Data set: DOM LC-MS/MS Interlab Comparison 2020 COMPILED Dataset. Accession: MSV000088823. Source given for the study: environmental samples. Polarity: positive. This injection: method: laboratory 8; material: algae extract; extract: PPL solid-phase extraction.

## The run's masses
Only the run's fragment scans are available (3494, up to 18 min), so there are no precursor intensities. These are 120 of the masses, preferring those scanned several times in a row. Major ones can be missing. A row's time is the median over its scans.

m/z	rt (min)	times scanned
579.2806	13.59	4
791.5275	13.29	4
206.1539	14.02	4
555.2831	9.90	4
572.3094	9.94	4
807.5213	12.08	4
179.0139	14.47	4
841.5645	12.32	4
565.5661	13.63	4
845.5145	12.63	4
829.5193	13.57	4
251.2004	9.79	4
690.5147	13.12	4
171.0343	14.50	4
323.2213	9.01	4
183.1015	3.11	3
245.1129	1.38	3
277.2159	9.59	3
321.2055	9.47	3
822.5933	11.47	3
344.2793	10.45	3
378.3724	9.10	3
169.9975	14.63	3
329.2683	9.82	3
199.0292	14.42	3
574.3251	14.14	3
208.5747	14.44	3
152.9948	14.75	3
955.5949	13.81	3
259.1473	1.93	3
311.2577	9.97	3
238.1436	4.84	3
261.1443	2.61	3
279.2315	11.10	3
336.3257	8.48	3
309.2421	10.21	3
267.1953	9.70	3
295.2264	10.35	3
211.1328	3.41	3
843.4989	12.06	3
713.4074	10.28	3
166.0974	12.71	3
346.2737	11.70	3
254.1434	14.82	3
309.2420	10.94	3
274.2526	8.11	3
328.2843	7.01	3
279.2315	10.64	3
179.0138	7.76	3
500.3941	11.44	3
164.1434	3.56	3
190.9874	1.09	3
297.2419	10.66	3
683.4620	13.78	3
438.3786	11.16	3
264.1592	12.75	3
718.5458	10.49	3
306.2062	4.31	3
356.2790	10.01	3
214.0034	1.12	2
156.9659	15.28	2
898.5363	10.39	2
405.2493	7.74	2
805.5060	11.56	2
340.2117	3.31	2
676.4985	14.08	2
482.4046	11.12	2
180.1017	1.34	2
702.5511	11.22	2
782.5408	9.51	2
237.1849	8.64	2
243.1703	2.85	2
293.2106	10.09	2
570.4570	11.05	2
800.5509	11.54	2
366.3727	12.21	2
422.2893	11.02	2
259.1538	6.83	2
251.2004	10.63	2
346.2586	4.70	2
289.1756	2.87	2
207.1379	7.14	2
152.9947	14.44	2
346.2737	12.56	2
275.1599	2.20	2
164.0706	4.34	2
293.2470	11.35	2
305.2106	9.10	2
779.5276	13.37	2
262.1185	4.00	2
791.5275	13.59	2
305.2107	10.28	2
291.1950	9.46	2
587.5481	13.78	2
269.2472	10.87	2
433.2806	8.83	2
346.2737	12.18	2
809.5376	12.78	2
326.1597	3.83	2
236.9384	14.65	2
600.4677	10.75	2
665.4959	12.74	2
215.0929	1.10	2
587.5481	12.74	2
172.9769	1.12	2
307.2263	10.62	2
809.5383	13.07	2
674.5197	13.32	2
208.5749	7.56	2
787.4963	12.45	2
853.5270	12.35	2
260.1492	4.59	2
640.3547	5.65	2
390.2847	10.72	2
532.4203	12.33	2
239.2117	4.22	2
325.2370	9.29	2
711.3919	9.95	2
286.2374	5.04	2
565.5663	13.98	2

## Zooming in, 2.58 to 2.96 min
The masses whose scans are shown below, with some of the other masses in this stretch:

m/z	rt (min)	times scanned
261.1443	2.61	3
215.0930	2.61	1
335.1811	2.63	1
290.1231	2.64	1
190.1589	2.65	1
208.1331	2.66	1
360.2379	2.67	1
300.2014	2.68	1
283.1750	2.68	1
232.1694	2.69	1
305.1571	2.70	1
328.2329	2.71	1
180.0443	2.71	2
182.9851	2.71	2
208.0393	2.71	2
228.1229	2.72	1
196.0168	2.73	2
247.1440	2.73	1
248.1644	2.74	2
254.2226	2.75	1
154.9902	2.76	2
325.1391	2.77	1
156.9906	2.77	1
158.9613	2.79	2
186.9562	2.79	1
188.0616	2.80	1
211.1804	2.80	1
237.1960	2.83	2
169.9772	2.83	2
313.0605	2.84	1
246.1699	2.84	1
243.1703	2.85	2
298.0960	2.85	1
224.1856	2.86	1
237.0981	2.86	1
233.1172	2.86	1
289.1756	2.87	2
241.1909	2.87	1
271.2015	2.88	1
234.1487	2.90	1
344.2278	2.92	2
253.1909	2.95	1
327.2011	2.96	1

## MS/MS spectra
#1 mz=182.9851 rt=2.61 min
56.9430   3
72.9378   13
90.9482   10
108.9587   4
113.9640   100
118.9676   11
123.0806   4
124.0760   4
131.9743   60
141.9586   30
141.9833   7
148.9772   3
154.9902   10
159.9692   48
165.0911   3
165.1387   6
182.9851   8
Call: Reads as inorganic or metal-containing ion. Estimated probability 0.80.

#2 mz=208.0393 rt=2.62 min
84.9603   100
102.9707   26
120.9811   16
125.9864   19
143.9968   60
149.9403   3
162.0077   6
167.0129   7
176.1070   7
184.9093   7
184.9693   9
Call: Likely calcium adduct ion: CaC7H10N3O2+. Estimated probability 0.80.

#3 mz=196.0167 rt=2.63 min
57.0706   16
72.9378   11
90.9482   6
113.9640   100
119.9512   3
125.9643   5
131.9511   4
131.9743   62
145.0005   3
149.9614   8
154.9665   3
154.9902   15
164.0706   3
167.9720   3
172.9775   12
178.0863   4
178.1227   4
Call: Reads as inorganic or metal-containing ion. Estimated probability 0.80.

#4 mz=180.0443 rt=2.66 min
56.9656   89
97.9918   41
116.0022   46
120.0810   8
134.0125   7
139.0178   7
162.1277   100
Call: Likely calcium adduct ion: CaC6H10N3O+. Estimated probability 0.77.

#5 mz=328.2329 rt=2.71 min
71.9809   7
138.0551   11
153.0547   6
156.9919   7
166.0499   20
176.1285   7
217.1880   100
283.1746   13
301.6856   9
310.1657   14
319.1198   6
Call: Tentative composition C14H34NO7+. A better scan would help confirm this.

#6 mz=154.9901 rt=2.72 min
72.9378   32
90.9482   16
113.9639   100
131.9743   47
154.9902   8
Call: Reads as inorganic or metal-containing ion. Estimated probability 0.80.

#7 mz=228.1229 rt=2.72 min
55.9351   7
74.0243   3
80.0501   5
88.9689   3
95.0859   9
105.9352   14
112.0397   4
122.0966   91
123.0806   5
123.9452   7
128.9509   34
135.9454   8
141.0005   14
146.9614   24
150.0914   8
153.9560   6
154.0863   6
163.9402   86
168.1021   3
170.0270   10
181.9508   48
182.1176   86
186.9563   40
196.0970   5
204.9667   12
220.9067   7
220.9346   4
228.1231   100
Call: Ion C11H18NO4+, likely [M+H]+ of C11H17NO4; structure open.

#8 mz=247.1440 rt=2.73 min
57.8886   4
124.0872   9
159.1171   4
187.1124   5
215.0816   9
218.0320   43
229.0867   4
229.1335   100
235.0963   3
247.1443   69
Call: Tentative composition C14H19N2O2+. Estimated probability 0.58.
Assigned peaks:
  m/z 247.1443 C14H19N2O2+ (precursor)
  m/z 229.1335 C14H17N2O+ (H2O lost)
  m/z 187.1124 C13H15O+ (CH4N2O lost)

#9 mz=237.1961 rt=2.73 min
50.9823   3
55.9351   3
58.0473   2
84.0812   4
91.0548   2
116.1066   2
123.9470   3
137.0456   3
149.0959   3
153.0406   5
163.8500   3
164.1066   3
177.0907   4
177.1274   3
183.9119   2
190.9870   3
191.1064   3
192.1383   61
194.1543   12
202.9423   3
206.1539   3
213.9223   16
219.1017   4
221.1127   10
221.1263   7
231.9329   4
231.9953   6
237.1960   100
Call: Tentative composition C14H25N2O+. This spectrum alone may not be enough to confirm it. Estimated probability 0.71.
Assigned peaks:
  m/z 237.1960 C14H25N2O+ (precursor)
  m/z 206.1539 C13H20NO+ (CH5N lost)
  m/z 194.1543 C12H20NO+ (C2H5N lost)
  m/z 192.1383 C12H18NO+ (C2H7N lost)
  m/z 177.1274 C12H17O+ (C2H8N2 lost)
  m/z 164.1066 C10H14NO+ (C4H11N lost)
  m/z 149.0959 C10H13O+ (C4H12N2 lost)
  m/z 116.1066 C6H14NO+ (C8H11N lost)
  m/z 84.0812 C5H10N+ (C9H15NO lost)

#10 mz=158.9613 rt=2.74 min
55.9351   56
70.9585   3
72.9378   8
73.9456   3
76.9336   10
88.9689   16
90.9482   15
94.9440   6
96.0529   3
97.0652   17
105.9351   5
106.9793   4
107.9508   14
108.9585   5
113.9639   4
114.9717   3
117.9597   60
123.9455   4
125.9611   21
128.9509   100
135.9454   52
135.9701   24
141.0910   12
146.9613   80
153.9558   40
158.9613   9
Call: Reads as salt cluster ion. Estimated probability 0.80.

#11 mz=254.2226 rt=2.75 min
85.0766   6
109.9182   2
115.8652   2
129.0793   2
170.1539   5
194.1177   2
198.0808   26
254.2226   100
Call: Small ions: 170.1539 C10H20NO+, 85.0766 C4H9N2+.

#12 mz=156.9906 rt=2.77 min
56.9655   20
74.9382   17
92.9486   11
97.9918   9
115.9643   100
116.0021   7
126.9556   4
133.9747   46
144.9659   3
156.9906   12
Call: Reads as inorganic or metal-containing ion. Estimated probability 0.80.

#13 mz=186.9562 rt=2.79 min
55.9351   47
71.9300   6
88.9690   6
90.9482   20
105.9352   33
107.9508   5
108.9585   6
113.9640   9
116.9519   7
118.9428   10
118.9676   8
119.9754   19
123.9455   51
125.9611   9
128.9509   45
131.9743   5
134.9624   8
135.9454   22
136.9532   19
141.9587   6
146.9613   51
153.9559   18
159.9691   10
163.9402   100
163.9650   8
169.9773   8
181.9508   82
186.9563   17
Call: Reads as inorganic or metal-containing ion. Estimated probability 0.80.

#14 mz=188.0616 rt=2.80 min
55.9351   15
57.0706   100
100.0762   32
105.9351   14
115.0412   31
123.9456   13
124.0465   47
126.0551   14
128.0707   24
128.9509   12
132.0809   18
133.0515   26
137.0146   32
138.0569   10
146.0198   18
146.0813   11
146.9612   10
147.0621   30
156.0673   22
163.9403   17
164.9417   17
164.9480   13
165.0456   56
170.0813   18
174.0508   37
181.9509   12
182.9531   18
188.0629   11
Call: Losses from the precursor: CH2O2 + H2O to 124.0465. Small ions: 128.0707 C6H10NO2+, 126.0551 C6H8NO2+.

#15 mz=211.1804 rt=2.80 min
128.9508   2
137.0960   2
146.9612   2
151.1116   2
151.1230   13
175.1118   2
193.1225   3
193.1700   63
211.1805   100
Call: Ion C12H23N2O+, likely [M+H]+ of C12H22N2O; structure open. Estimated probability 0.85.
Assigned peaks:
  m/z 211.1805 C12H23N2O+ (precursor)
  m/z 193.1700 C12H21N2+ (H2O lost)
  m/z 151.1230 C9H15N2+ (C3H8O lost)

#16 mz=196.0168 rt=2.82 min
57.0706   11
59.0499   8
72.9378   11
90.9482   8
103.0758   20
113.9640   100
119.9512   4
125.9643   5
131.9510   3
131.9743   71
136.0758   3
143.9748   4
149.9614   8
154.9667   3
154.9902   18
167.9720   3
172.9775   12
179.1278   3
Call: Reads as inorganic or metal-containing ion. Estimated probability 0.80.

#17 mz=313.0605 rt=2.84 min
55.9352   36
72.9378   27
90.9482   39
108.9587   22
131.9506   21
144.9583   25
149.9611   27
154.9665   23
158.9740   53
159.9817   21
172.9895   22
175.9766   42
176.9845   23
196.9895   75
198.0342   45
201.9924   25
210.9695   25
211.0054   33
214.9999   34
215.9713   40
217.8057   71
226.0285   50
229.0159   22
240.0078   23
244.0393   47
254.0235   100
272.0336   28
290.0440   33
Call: Likely iron adduct ion: FeC12H19NO5+. Estimated probability 0.92.

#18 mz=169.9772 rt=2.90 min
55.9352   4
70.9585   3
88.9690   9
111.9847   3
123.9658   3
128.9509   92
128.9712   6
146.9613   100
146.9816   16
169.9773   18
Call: Reads as inorganic or metal-containing ion. Estimated probability 0.80.

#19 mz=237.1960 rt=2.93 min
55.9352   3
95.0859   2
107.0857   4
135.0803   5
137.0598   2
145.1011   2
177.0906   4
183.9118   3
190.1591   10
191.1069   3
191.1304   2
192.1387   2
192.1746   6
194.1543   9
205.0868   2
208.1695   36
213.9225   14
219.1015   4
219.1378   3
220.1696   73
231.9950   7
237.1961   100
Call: Tentative composition C14H25N2O+. Estimated probability 0.65.
Assigned peaks:
  m/z 237.1961 C14H25N2O+ (precursor)
  m/z 220.1696 C14H22NO+ (NH3 lost)
  m/z 208.1695 C13H22NO+ (CH3N lost)
  m/z 194.1543 C12H20NO+ (C2H5N lost)
  m/z 192.1746 C13H22N+ (CH3NO lost)
  m/z 190.1591 C13H20N+ (CH5NO lost)
  m/z 135.0803 C9H11O+ (C5H14N2 lost)
  m/z 107.0857 C8H11+ (C6H14N2O lost)

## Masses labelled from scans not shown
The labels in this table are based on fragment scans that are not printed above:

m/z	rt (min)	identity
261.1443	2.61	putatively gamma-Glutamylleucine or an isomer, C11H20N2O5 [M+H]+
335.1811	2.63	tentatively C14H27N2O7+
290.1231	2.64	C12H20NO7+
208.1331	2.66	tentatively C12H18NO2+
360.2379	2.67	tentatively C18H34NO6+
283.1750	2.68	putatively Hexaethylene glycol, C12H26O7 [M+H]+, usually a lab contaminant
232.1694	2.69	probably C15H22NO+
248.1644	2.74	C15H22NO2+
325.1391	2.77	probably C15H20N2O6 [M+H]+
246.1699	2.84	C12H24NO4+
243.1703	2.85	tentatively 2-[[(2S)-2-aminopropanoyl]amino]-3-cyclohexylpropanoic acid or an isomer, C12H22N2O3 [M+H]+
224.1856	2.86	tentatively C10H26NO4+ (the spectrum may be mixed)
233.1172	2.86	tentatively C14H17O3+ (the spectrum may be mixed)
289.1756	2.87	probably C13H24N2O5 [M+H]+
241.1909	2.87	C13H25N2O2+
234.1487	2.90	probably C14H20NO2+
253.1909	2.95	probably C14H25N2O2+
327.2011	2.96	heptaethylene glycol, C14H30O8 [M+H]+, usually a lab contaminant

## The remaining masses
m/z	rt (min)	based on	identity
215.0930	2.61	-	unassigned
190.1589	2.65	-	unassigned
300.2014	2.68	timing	probably [M+NH4]+ of the molecule that gives 283.1750 (putatively Hexaethylene glycol), usually a lab contaminant
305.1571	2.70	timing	probably [M+Na]+ of the molecule that gives 283.1750 (putatively Hexaethylene glycol), usually a lab contaminant
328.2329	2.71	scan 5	tentatively C14H34NO7+
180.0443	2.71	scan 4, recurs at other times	probably a calcium adduct ion (perhaps background, or a peak's tail)
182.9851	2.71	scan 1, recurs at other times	probably an inorganic or metal-containing ion (perhaps background, or a peak's tail)
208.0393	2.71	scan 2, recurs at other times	probably a calcium adduct ion (perhaps background, or a peak's tail)
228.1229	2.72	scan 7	probably C11H17NO4 [M+H]+
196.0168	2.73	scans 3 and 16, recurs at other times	probably an inorganic or metal-containing ion (perhaps background, or a peak's tail)
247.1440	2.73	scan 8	tentatively C14H19N2O2+
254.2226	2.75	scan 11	unassigned
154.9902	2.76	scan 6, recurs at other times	probably an inorganic or metal-containing ion (perhaps background, or a peak's tail)
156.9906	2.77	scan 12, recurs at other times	probably an inorganic or metal-containing ion (perhaps background, or a peak's tail)
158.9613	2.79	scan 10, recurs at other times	probably a salt cluster ion (perhaps background, or a peak's tail)
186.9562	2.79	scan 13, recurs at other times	probably an inorganic or metal-containing ion (perhaps background, or a peak's tail)
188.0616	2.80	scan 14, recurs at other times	unassigned (perhaps background, or a peak's tail)
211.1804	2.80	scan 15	probably C12H22N2O [M+H]+
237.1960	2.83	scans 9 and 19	tentatively C14H25N2O+
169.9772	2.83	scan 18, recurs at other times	probably an inorganic or metal-containing ion (perhaps background, or a peak's tail)
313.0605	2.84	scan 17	probably an iron adduct ion
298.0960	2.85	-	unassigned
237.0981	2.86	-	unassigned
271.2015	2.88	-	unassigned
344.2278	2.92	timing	probably [M+NH4]+ of the molecule that gives 327.2011 (heptaethylene glycol), usually a lab contaminant

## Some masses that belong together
- At 2.68 min, 3 masses probably come from one molecule, putatively Hexaethylene glycol (C12H26O7), usually a lab contaminant: 283.1750 [M+H]+, 305.1571 [M+Na]+ and 300.2014 [M+NH4]+.
- At 2.96 min, 2 masses probably come from one molecule, heptaethylene glycol (C14H30O8), usually a lab contaminant: 327.2011 [M+H]+ and 344.2278 [M+NH4]+.